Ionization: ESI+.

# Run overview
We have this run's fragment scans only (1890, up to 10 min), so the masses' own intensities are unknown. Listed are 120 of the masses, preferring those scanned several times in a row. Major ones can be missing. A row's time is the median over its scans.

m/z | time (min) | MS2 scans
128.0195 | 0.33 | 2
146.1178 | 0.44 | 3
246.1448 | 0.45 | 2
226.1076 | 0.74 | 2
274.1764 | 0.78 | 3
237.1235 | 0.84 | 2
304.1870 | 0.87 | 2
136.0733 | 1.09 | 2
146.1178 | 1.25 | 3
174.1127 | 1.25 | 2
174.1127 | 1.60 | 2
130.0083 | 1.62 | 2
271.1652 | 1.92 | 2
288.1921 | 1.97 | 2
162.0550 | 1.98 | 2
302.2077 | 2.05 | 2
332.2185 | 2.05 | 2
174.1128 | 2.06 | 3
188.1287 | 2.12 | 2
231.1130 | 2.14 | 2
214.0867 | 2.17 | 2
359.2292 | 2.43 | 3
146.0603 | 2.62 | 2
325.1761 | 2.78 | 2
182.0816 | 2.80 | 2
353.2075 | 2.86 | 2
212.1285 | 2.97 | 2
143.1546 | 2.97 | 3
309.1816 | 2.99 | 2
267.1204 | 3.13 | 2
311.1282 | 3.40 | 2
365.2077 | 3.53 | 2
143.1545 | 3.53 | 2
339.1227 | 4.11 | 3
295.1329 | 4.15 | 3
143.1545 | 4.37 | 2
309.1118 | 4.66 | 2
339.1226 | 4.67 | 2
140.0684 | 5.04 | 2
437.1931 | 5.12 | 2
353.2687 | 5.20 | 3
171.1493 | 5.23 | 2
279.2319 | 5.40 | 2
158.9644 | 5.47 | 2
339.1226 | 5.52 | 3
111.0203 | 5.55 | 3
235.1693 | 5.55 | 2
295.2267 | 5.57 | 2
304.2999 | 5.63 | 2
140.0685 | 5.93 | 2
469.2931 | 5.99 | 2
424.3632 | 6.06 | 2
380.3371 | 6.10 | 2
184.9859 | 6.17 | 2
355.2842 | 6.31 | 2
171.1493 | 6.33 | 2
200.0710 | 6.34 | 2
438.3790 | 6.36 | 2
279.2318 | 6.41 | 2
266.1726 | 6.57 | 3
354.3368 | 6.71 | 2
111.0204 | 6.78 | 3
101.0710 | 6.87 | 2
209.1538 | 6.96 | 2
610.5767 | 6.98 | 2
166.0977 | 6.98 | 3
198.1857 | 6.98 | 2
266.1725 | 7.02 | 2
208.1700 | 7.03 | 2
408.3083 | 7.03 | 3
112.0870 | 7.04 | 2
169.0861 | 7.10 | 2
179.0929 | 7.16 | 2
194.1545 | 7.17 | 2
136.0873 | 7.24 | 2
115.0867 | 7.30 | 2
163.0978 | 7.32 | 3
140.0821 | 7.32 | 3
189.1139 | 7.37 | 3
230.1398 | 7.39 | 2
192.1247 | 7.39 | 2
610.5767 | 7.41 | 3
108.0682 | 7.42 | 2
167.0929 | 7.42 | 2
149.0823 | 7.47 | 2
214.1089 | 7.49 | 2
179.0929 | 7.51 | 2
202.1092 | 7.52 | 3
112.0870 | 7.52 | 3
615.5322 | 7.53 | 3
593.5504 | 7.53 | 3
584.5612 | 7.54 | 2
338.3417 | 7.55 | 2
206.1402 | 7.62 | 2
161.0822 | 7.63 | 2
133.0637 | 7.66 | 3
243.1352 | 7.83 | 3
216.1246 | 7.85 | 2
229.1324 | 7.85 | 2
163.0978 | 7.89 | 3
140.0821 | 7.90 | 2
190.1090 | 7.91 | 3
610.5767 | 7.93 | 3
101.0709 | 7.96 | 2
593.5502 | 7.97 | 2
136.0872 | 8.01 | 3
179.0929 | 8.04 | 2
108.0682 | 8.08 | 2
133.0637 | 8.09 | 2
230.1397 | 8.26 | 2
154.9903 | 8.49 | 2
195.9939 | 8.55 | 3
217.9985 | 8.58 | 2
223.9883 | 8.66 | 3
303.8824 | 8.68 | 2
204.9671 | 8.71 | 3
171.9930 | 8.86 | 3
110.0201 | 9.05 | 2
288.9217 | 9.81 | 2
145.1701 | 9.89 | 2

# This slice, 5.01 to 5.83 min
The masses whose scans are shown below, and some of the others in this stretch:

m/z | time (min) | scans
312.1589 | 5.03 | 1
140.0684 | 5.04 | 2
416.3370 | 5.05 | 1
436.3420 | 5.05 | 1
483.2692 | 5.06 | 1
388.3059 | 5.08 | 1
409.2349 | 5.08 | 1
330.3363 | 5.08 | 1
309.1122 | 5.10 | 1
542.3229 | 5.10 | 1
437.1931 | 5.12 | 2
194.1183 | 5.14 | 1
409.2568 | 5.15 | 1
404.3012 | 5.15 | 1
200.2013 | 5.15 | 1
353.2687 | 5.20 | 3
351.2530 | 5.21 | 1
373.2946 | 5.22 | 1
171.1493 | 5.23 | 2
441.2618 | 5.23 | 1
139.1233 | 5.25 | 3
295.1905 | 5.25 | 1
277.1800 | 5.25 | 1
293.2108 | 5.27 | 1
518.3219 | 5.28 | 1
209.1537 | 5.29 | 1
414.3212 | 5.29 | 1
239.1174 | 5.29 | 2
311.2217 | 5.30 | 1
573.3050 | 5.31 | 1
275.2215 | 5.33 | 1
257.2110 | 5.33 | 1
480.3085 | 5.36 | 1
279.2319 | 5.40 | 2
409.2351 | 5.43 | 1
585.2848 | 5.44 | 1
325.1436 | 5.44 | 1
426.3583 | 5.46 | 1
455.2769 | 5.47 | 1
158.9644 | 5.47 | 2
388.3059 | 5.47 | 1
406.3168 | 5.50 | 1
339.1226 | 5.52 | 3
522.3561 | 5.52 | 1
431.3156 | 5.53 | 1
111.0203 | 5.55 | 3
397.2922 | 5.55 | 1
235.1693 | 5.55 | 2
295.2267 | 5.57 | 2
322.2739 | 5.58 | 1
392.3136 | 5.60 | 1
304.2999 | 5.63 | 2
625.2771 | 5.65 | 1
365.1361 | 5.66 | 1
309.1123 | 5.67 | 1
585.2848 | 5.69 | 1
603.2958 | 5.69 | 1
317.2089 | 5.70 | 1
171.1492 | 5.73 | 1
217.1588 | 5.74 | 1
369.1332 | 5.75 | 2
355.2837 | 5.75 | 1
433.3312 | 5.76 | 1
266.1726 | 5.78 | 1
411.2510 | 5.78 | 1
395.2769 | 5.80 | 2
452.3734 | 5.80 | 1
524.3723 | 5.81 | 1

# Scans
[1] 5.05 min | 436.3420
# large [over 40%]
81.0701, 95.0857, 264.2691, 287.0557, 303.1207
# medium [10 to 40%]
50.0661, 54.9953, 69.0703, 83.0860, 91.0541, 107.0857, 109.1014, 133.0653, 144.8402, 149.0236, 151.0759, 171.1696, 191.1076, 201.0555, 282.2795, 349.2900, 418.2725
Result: Ion C26H46NO4+, likely [M+H]+ of C26H45NO4; structure open. Estimated probability 0.71.
Annotated peaks:
  69.0703 = C5H9+
  81.0701 = C6H9+
  83.0860 = C6H11+
  91.0541 = C7H7+
  95.0857 = C7H11+
  107.0857 = C8H11+
  109.1014 = C8H13+
  133.0653 = C9H9O+
  149.0236 = C8H5O3+
  151.0759 = C9H11O2+
  191.1076 = C12H15O2+
  264.2691 = C18H34N+
  282.2795 = C18H36NO+
Possible structures (probability):
  Maxacalcitol, C=C1C(=CC=C2CCCC3(C)C2CCC3C(C)OCCC(C)(C)O)CC(O)CC1O as [M+NH4]+ (0.08)
  CCCCCCC(O)CCCCCCCCCCC(=O)NCc1ccc(O)c(OC)c1 as [M+H]+ (0.03)
  CCCCCCCCCCCCCCCCCC(=O)NCC(O)c1ccc(O)c(O)c1 as [M+H]+ (in silico) (0.03)
  other (0.86)

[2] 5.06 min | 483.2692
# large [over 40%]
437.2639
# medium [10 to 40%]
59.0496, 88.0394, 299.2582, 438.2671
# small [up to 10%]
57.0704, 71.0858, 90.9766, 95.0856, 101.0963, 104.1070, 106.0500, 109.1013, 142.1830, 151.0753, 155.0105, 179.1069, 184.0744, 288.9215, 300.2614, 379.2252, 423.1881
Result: Mass differences fit CH2O2 to 437.2639. Fragments with one fitting formula: 106.0500 C3H8NO3+, 88.0394 C3H6NO2+, 59.0496 C3H7O+. No confident formula. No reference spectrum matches.

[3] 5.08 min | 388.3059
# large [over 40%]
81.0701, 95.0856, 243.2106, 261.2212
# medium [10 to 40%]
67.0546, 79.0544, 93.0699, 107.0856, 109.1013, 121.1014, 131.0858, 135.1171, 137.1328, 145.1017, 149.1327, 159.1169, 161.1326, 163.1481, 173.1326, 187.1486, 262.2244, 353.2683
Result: Ion C21H42NO5+, likely [M+NH4]+ of C21H38O5; structure open. Estimated probability 0.95.
Annotated peaks:
  67.0546 = C5H7+
  79.0544 = C6H7+
  81.0701 = C6H9+
  93.0699 = C7H9+
  95.0856 = C7H11+
  107.0856 = C8H11+
  109.1013 = C8H13+
  121.1014 = C9H13+
  131.0858 = C10H11+
  135.1171 = C10H15+
  137.1328 = C10H17+
  145.1017 = C11H13+
  149.1327 = C11H17+
  159.1169 = C12H15+
  161.1326 = C12H17+
  163.1481 = C12H19+
  173.1326 = C13H17+
  187.1486 = C14H19+
  243.2106 = C18H27+
  261.2212 = C18H29O+
  353.2683 = C21H37O4+ (H2O + NH3 lost)

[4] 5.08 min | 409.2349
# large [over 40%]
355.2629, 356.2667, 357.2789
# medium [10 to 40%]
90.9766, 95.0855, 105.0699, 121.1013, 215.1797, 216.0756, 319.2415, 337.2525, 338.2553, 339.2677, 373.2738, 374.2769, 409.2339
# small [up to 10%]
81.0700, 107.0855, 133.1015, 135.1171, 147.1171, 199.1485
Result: Appears at about the same time as scan 3, and together they fit one molecule, C21H38O5, as [M+NH4]+ there and [M+K]+ here. So this ion is probably C21H38KO5+.

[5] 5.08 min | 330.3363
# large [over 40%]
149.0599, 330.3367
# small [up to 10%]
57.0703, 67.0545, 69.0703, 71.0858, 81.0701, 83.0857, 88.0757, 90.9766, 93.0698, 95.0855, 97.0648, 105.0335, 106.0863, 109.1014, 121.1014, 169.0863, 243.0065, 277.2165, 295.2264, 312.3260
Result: Ion C20H44NO2+, likely [M+NH4]+ of C20H40O2; structure open.

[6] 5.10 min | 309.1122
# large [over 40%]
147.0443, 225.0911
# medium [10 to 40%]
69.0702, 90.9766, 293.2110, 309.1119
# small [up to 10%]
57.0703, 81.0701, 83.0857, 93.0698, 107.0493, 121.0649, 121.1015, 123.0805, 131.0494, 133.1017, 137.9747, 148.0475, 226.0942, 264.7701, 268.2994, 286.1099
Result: Likely Bisdemethoxycurcumin, O=C(C=Cc1ccc(O)cc1)CC(=O)C=Cc1ccc(O)cc1 (C19H16O4, [M+H]+). Estimated probability 0.84. Class: Diarylheptanoids.
Annotated peaks:
  57.0703 = C4H9+
  69.0702 = C5H9+
  81.0701 = C6H9+
  93.0698 = C7H9+
  107.0493 = C7H7O+
  121.0649 = C8H9O+
  123.0805 = C8H11O+
  131.0494 = C9H7O+
  147.0443 = C9H7O2+ coumaroyl acylium
  225.0911 = C15H13O2+ (C4H4O2 lost)
  309.1119 = C19H17O4+ (precursor)
Possible structures for C19H16O4 [M+H]+ (probability):
  Bisdemethoxycurcumin, O=C(C=Cc1ccc(O)cc1)CC(=O)C=Cc1ccc(O)cc1 (0.84)
  other (0.16)

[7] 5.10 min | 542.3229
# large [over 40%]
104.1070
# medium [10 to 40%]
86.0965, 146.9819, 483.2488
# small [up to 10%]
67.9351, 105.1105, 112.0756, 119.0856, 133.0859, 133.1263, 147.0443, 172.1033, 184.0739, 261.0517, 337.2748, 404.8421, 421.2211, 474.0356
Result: Ion C26H50NNaO7P+, likely [M+Na]+ of C26H50NO7P; structure open. Estimated probability 0.93. Class: Glycerophospholipids.
Annotated peaks:
  86.0965 = C5H12N+
  104.1070 = C5H14NO+
  119.0856 = C9H11+
  146.9819 = C2H5NaO4P+
  147.0443 = C9H7O2+
  337.2748 = C21H37O3+
  483.2488 = C23H41NaO7P+ (C3H9N lost)

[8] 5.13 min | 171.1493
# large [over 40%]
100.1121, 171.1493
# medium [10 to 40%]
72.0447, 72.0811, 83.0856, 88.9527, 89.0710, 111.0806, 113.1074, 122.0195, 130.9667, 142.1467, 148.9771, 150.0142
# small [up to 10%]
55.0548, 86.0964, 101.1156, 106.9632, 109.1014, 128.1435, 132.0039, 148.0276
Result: Ion C9H19N2O+, likely [M+H]+ of C9H18N2O; structure open. Estimated probability 0.83.
Annotated peaks:
  55.0548 = C4H7+
  72.0447 = C3H6NO+ (C6H13N lost)
  72.0811 = C4H10N+ (C5H9NO lost)
  83.0856 = C6H11+ (C3H8N2O lost)
  86.0964 = C5H12N+ (C4H7NO lost)
  89.0710 = C3H9N2O+ (C6H10 lost)
  100.1121 = C6H14N+ (C3H5NO lost)
  109.1014 = C8H13+ (CH6N2O lost)
  111.0806 = C7H11O+ (C2H8N2 lost)
  113.1074 = C6H13N2+ (C3H6O lost)
  128.1435 = C8H18N+ (HNCO lost)
  171.1493 = C9H19N2O+ (precursor)

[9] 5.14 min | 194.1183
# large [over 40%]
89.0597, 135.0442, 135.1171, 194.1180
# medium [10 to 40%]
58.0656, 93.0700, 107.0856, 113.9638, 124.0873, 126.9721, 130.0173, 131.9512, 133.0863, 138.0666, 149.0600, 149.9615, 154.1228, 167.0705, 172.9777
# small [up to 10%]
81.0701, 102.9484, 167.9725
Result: Tentative composition C11H16NO2+. A better scan would help confirm this. Estimated probability 0.63.
Annotated peaks:
  58.0656 = C3H8N+
  81.0701 = C6H9+
  93.0700 = C7H9+
  107.0856 = C8H11+ (C3H5NO2 lost)
  135.0442 = C8H7O2+ (C3H9N lost)
  135.1171 = C10H15+ (CHNO2 lost)
  149.0600 = C9H9O2+ (C2H7N lost)
  194.1180 = C11H16NO2+ (precursor)
Possible structures (probability):
  (3-carboxyphenyl)methyl-trimethylazanium, C[N+](C)(C)Cc1cccc(C(=O)O)c1 as [M]+ (0.18)
  (4-carboxyphenyl)methyl-trimethylazanium, C[N+](C)(C)Cc1ccc(C(=O)O)cc1 as [M]+ (0.09)
  1,3-Benzodioxolylbutanamine, CCC(N)Cc1ccc2c(c1)OCO2 as [M+H]+ (0.04)
  other (0.69)

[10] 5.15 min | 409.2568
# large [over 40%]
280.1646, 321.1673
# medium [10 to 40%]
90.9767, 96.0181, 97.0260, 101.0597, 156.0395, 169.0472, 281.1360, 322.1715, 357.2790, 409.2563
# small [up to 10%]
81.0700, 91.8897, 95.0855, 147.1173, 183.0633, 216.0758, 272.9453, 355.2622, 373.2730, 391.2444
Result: Ion C21H38NaO6+, likely [M+Na]+ of C21H38O6; structure open. Another ion of the same compound would help confirm this. Estimated probability 0.92.
Annotated peaks:
  81.0700 = C6H9+
  95.0855 = C7H11+
  97.0260 = C3H6NaO2+
  101.0597 = C5H9O2+
  147.1173 = C11H15+
  169.0472 = C6H10NaO4+
  183.0633 = C7H12NaO4+
  281.1360 = C13H22NaO5+
  321.1673 = C16H26NaO5+ (C5H12O lost)
  409.2563 = C21H38NaO6+ (precursor)

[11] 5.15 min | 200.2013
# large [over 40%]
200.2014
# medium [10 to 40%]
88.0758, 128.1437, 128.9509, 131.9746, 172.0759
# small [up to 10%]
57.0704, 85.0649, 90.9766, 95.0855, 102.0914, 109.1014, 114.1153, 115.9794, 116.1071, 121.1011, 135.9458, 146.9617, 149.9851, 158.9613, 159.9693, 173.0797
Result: Tentative composition C12H26NO+.

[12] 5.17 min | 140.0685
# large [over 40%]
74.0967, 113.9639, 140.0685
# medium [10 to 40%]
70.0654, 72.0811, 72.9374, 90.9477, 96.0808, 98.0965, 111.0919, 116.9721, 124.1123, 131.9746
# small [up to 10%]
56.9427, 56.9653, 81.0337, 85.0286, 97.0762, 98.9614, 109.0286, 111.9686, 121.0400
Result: Fragments with one fitting formula: 72.0811 C4H10N+, 70.0654 C4H8N+. No confident formula. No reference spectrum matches.

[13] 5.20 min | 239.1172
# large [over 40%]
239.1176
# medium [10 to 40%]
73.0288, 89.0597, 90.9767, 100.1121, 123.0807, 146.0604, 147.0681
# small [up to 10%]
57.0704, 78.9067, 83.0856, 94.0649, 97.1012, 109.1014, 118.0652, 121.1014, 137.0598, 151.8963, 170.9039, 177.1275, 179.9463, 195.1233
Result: Tentative composition C15H15N2O+. A better scan would help confirm this.

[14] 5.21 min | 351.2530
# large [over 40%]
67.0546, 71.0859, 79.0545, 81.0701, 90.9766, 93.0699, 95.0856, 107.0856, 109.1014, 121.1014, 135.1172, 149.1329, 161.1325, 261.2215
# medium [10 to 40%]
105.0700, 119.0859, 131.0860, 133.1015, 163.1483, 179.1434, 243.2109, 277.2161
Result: Tentatively the lipid MG 18:3;O (C21H36O5, [M+H-H2O]+). Estimated probability 0.63.
Annotated peaks:
  67.0546 = C5H7+
  71.0859 = C5H11+
  79.0545 = C6H7+
  81.0701 = C6H9+
  93.0699 = C7H9+
  95.0856 = C7H11+
  105.0700 = C8H9+
  107.0856 = C8H11+
  109.1014 = C8H13+
  119.0859 = C9H11+
  121.1014 = C9H13+
  131.0860 = C10H11+
  133.1015 = C10H13+
  135.1172 = C10H15+
  149.1329 = C11H17+
  161.1325 = C12H17+
  163.1483 = C12H19+
  179.1434 = C12H19O+
  243.2109 = C18H27+
  261.2215 = C18H29O+ (C3H6O3 lost)
  277.2161 = C18H29O2+ (C3H6O2 lost)

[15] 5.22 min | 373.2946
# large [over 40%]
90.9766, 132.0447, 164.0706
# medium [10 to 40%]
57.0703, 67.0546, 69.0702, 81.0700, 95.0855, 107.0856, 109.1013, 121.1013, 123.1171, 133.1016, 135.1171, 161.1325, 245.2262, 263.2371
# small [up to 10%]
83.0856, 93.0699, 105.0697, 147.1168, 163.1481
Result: Tentative composition C21H41O5+. Estimated probability 0.78.
Annotated peaks:
  57.0703 = C4H9+
  67.0546 = C5H7+
  69.0702 = C5H9+
  81.0700 = C6H9+
  83.0856 = C6H11+
  93.0699 = C7H9+
  95.0855 = C7H11+
  105.0697 = C8H9+
  107.0856 = C8H11+
  109.1013 = C8H13+
  121.1013 = C9H13+
  123.1171 = C9H15+
  133.1016 = C10H13+
  135.1171 = C10H15+
  147.1168 = C11H15+
  161.1325 = C12H17+
  163.1481 = C12H19+
  245.2262 = C18H29+
  263.2371 = C18H31O+

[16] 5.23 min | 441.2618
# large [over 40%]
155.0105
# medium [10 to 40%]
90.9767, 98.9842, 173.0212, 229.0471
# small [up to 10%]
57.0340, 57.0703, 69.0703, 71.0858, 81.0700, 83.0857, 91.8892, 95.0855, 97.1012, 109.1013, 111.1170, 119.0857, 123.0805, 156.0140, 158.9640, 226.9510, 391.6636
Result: Tentatively the lipid LPG O-14:1 (C20H41O8P, [M+H]+). Estimated probability 0.62.
Annotated peaks:
  57.0703 = C4H9+
  69.0703 = C5H9+
  81.0700 = C6H9+
  83.0857 = C6H11+
  97.1012 = C7H13+
  98.9842 = H4O4P+
  155.0105 = C3H8O5P+
  173.0212 = C3H10O6P+
  229.0471 = C6H14O7P+

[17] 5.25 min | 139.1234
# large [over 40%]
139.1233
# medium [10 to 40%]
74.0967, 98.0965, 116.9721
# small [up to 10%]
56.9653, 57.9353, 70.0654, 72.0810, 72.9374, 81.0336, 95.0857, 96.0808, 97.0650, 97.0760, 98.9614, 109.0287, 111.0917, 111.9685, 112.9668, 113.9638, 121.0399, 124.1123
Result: Tentative composition C8H15N2+. The call may need more than this one scan. Estimated probability 0.73.
Annotated peaks:
  70.0654 = C4H8N+ (C4H7N lost)
  72.0810 = C4H10N+ (C4H5N lost)
  74.0967 = C4H12N+ (C4H3N lost)
  95.0857 = C7H11+ (CH4N2 lost)
  96.0808 = C6H10N+ (C2H5N lost)
  97.0760 = C5H9N2+ (C3H6 lost)
  98.0965 = C6H12N+ (C2H3N lost)
  111.0917 = C6H11N2+ (C2H4 lost)
  139.1233 = C8H15N2+ (precursor)

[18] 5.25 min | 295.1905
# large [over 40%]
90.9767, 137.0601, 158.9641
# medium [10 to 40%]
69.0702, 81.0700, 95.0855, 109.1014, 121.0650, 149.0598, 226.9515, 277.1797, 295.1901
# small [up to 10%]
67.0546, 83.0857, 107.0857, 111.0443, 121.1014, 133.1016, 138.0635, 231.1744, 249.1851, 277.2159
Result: The ion is C17H27O4+. Estimated probability 1.00.
Annotated peaks:
  67.0546 = C5H7+
  69.0702 = C5H9+
  81.0700 = C6H9+
  83.0857 = C6H11+
  95.0855 = C7H11+
  107.0857 = C8H11+
  109.1014 = C8H13+
  111.0443 = C6H7O2+
  121.0650 = C8H9O+
  121.1014 = C9H13+
  133.1016 = C10H13+
  137.0601 = C8H9O2+
  149.0598 = C9H9O2+
  231.1744 = C16H23O+ (CH2O2 + H2O lost)
  249.1851 = C16H25O2+ (CH2O2 lost)
  277.1797 = C17H25O3+ (H2O lost)
  295.1901 = C17H27O4+ (precursor)

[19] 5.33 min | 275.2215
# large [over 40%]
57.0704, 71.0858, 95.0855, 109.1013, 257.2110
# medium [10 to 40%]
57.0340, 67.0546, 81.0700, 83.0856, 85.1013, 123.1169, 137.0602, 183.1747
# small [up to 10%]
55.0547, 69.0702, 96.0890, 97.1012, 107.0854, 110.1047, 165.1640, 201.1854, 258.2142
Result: [M+H]+ of MG 12:0, C15H30O4. Estimated probability 0.93.
Annotated peaks:
  55.0547 = C4H7+
  57.0340 = C3H5O+
  57.0704 = C4H9+
  67.0546 = C5H7+
  69.0702 = C5H9+
  71.0858 = C5H11+
  81.0700 = C6H9+
  83.0856 = C6H11+
  85.1013 = C6H13+
  95.0855 = C7H11+
  97.1012 = C7H13+
  107.0854 = C8H11+
  109.1013 = C8H13+
  123.1169 = C9H15+
  165.1640 = C12H21+
  183.1747 = C12H23O+ (C3H8O3 lost)
  201.1854 = C12H25O2+ (C3H6O2 lost)
  257.2110 = C15H29O3+ (H2O lost)

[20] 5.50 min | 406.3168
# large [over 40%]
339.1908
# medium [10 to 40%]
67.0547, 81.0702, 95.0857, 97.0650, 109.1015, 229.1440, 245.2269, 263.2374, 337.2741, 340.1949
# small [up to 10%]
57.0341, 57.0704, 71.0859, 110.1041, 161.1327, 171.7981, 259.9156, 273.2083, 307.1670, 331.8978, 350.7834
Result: Ion C21H44NO6+, likely [M+NH4]+ of C21H40O6; structure open. A better scan would help confirm this. Estimated probability 0.87.
Annotated peaks:
  57.0341 = C3H5O+
  57.0704 = C4H9+
  67.0547 = C5H7+
  71.0859 = C5H11+
  81.0702 = C6H9+
  95.0857 = C7H11+
  97.0650 = C6H9O+
  109.1015 = C8H13+
  161.1327 = C12H17+
  245.2269 = C18H29+
  263.2374 = C18H31O+

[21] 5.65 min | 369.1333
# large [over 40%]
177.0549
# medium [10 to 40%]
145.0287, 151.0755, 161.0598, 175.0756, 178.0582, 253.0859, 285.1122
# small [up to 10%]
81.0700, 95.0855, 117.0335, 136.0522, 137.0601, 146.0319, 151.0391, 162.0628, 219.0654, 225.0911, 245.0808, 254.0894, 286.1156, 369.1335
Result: The ion is C21H21O6+. Estimated probability 1.00.
Annotated peaks:
  137.0601 = C8H9O2+
  145.0287 = C9H5O2+
  151.0391 = C8H7O3+
  151.0755 = C9H11O2+
  161.0598 = C10H9O2+
  175.0756 = C11H11O2+
  177.0549 = C10H9O3+
  219.0654 = C12H11O4+
  245.0808 = C14H13O4+
  253.0859 = C16H13O3+
  285.1122 = C17H17O4+ (C4H4O2 lost)
  369.1335 = C21H21O6+ (precursor)

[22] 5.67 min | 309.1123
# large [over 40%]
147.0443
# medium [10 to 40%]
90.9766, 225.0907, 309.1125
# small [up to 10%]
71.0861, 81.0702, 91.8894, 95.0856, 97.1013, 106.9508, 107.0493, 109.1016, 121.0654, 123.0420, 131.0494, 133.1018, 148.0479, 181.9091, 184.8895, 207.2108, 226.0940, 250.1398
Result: Likely Bisdemethoxycurcumin, O=C(C=Cc1ccc(O)cc1)CC(=O)C=Cc1ccc(O)cc1 (C19H16O4, [M+H]+). Estimated probability 0.84. Class: Diarylheptanoids.
Annotated peaks:
  81.0702 = C6H9+
  95.0856 = C7H11+
  107.0493 = C7H7O+
  121.0654 = C8H9O+
  131.0494 = C9H7O+
  147.0443 = C9H7O2+ coumaroyl acylium
  225.0907 = C15H13O2+ (C4H4O2 lost)
  309.1125 = C19H17O4+ (precursor)
Possible structures for C19H16O4 [M+H]+ (probability):
  Bisdemethoxycurcumin, O=C(C=Cc1ccc(O)cc1)CC(=O)C=Cc1ccc(O)cc1 (0.84)
  other (0.16)

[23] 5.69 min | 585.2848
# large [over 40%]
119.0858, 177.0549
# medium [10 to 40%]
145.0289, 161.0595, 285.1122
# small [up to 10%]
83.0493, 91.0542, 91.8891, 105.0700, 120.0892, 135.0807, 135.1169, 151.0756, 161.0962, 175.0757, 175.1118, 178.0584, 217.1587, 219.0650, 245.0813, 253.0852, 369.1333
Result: Ion C36H41O7+, likely [M+H]+ of C36H40O7; structure open. Estimated probability 0.93. Class: Diarylheptanoids.
Annotated peaks:
  83.0493 = C5H7O+
  119.0858 = C9H11+
  135.1169 = C10H15+
  145.0289 = C9H5O2+
  151.0756 = C9H11O2+
  161.0595 = C10H9O2+
  161.0962 = C11H13O+
  175.0757 = C11H11O2+
  177.0549 = C10H9O3+
  285.1122 = C17H17O4+
Possible structures (probability):
  COc1cc(C=CC(=O)CC(=O)C=Cc2ccc(OC3C=C(C)C(O)CC3C(C)CC(=O)C=C(C)C)c(OC)c2)ccc1O as [M+H-H2O]+ (0.08)
  COc1cc(C=CC(=O)C=C(O)C=Cc2ccc(OC3C=C(C)C=CC3C(C)CC(=O)C=C(C)C)c(OC)c2)ccc1O as [M+H]+ (in silico) (0.06)
  COc1cc(C=CC(=O)CC(=O)C=Cc2ccc(OC3CC(C(C)CC(=O)C=C(C)C)C=CC3(C)O)c(OC)c2)ccc1O as [M+H-H2O]+ (0.04)
  other (0.82)

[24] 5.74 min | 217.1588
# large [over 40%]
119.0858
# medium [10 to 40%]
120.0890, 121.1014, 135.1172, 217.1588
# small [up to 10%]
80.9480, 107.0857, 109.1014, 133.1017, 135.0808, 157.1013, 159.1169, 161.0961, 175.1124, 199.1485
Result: The ion is C15H21O+. Estimated probability 1.00. Class: Prenol lipids.
Annotated peaks:
  119.0858 = C9H11+ (C6H10O lost)
  121.1014 = C9H13+ (C6H8O lost)
  135.1172 = C10H15+ (C5H6O lost)
  157.1013 = C12H13+ (C3H8O lost)
  161.0961 = C11H13O+ (C4H8 lost)
  199.1485 = C15H19+ (H2O lost)
  217.1588 = C15H21O+ (precursor)

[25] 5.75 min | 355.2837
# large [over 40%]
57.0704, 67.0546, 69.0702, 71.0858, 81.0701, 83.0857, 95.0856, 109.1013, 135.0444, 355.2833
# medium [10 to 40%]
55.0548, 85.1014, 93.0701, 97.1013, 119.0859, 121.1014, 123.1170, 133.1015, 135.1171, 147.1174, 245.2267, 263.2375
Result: Ion C21H39O4+, likely [M+H]+ of C21H38O4; structure open. Estimated probability 0.94. Class: Fatty Acyls.
Annotated peaks:
  55.0548 = C4H7+
  57.0704 = C4H9+
  67.0546 = C5H7+
  69.0702 = C5H9+
  71.0858 = C5H11+
  81.0701 = C6H9+
  83.0857 = C6H11+
  85.1014 = C6H13+
  93.0701 = C7H9+
  95.0856 = C7H11+
  97.1013 = C7H13+
  109.1013 = C8H13+
  119.0859 = C9H11+
  121.1014 = C9H13+
  123.1170 = C9H15+
  133.1015 = C10H13+
  135.0444 = C8H7O2+
  135.1171 = C10H15+
  147.1174 = C11H15+
  245.2267 = C18H29+
  263.2375 = C18H31O+ (C3H8O3 lost)
  355.2833 = C21H39O4+ (precursor)

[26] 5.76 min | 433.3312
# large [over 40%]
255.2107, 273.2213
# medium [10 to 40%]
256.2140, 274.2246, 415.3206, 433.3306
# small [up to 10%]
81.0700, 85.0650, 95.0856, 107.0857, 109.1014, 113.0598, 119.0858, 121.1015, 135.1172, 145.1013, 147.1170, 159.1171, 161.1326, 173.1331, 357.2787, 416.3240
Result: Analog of Tigogenin (CC1CCC2(OC1)OC1CC3C4CCC5CC(O)CCC5(C)C4CCC3(C)C1C2C); mass difference +15.9949, +O. That gives C27H44O4 ([M+H]+). The link is tentative.
Annotated peaks:
  81.0700 = C6H9+
  85.0650 = C5H9O+
  95.0856 = C7H11+
  107.0857 = C8H11+
  109.1014 = C8H13+
  119.0858 = C9H11+
  121.1015 = C9H13+
  135.1172 = C10H15+
  145.1013 = C11H13+
  147.1170 = C11H15+
  159.1171 = C12H15+
  161.1326 = C12H17+
  173.1331 = C13H17+
  255.2107 = C19H27+
  273.2213 = C19H29O+
  433.3306 = C27H45O4+ (precursor)

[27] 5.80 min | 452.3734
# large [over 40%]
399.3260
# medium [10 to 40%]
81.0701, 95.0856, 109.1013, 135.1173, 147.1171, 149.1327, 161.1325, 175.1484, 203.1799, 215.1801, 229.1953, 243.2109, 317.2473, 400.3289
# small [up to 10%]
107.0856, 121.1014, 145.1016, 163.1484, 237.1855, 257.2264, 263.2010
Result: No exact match. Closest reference: ChenoDeoxyCholic acid, CC(CCC(=O)O)C1CCC2C3C(O)CC4CC(O)CCC4(C)C3CCC12C ([M+NH4]+ 410.3265), shifted by +42.0470 (+C3H6). So [M+NH4]+ of C27H46O4. Treat the relationship as a lead only.
Annotated peaks:
  81.0701 = C6H9+
  95.0856 = C7H11+
  107.0856 = C8H11+
  109.1013 = C8H13+
  121.1014 = C9H13+
  135.1173 = C10H15+
  145.1016 = C11H13+
  147.1171 = C11H15+
  149.1327 = C11H17+
  161.1325 = C12H17+
  163.1484 = C12H19+
  175.1484 = C13H19+
  203.1799 = C15H23+
  215.1801 = C16H23+
  229.1953 = C17H25+
  237.1855 = C15H25O2+
  243.2109 = C18H27+
  263.2010 = C17H27O2+
  399.3260 = C27H43O2+ (2 H2O + NH3 lost)

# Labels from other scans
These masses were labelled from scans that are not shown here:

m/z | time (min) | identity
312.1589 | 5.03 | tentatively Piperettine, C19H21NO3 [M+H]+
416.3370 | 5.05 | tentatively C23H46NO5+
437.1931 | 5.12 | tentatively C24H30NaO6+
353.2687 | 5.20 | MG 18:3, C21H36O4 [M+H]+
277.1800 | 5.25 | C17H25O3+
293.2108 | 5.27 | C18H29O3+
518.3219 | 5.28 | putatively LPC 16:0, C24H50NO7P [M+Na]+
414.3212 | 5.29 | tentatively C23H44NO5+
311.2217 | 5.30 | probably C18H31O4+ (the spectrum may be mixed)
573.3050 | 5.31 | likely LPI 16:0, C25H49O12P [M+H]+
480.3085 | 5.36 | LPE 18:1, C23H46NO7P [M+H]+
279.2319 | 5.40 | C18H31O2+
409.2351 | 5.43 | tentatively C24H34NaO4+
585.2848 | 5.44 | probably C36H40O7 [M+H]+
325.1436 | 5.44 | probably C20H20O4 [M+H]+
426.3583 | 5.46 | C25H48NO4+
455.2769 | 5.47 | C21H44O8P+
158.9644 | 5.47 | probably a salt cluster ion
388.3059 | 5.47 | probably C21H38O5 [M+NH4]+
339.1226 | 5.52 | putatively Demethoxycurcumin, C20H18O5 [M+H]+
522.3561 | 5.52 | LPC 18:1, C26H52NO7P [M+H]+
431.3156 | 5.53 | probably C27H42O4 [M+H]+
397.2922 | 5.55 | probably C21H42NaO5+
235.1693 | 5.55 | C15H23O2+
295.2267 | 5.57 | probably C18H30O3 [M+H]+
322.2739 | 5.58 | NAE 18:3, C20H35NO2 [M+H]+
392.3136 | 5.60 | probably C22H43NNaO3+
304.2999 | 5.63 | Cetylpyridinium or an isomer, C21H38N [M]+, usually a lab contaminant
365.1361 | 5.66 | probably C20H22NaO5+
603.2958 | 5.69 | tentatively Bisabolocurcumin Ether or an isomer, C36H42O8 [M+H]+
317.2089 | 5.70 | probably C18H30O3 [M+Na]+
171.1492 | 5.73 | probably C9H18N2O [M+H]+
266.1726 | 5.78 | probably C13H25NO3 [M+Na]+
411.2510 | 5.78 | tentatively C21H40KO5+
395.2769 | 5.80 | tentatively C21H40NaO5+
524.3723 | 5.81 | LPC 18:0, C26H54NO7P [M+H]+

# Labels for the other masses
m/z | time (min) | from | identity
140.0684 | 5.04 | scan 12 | unknown
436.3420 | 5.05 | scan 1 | probably C26H45NO4 [M+H]+
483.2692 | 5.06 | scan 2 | unknown
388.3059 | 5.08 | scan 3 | probably C21H38O5 [M+NH4]+
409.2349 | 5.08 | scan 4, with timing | probably [M+K]+ of the molecule that gives 388.3059 (C21H38O5)
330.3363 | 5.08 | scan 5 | probably C20H40O2 [M+NH4]+
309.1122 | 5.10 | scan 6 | likely Bisdemethoxycurcumin, C19H16O4 [M+H]+
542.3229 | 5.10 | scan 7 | probably C26H50NO7P [M+Na]+
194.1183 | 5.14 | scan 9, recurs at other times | tentatively C11H16NO2+ (perhaps background, or a peak's tail)
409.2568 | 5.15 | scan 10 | probably C21H38O6 [M+Na]+
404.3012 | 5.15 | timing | probably [M+NH4]+ of the molecule that gives 409.2568 (C21H38O6)
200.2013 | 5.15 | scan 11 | tentatively C12H26NO+
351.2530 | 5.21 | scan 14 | tentatively MG 18:3;O, C21H36O5 [M+H-H2O]+
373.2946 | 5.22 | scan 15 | tentatively C21H41O5+
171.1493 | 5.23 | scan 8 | probably C9H18N2O [M+H]+
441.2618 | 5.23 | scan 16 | tentatively LPG O-14:1, C20H41O8P [M+H]+
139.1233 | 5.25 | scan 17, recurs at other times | tentatively C8H15N2+ (perhaps background, or a peak's tail)
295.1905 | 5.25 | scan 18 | C17H27O4+
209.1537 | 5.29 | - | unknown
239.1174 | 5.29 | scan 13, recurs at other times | tentatively C15H15N2O+ (perhaps background, or a peak's tail)
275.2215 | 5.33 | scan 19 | MG 12:0, C15H30O4 [M+H]+
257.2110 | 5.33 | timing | probably [M+H-H2O]+ of the molecule that gives 275.2215 (MG 12:0)
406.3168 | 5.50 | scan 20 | probably C21H40O6 [M+NH4]+
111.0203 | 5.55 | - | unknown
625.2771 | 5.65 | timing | probably [M+Na]+ of the molecule that gives 603.2958 (tentatively Bisabolocurcumin Ether or an isomer)
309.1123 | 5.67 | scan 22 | likely Bisdemethoxycurcumin, C19H16O4 [M+H]+
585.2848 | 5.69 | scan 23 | probably C36H40O7 [M+H]+
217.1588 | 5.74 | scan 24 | C15H21O+
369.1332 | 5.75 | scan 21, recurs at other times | C21H21O6+ (perhaps background, or a peak's tail)
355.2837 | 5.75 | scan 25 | probably C21H38O4 [M+H]+
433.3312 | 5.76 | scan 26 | probably C27H44O4 [M+H]+
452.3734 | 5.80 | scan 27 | probably C27H46O4 [M+NH4]+

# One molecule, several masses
- At 5.08 min, 2 masses probably come from one molecule, C21H38O5: 388.3059 [M+NH4]+ and 409.2349 [M+K]+.
- At 5.15 min, 2 masses probably come from one molecule, C21H38O6: 409.2568 [M+Na]+ and 404.3012 [M+NH4]+.
- At 5.33 min, 2 masses probably come from one molecule, MG 12:0 (C15H30O4): 275.2215 [M+H]+ and 257.2110 [M+H-H2O]+.
- At 5.69 min, 2 masses probably come from one molecule, tentatively Bisabolocurcumin Ether or an isomer (C36H42O8): 603.2958 [M+H]+ and 625.2771 [M+Na]+.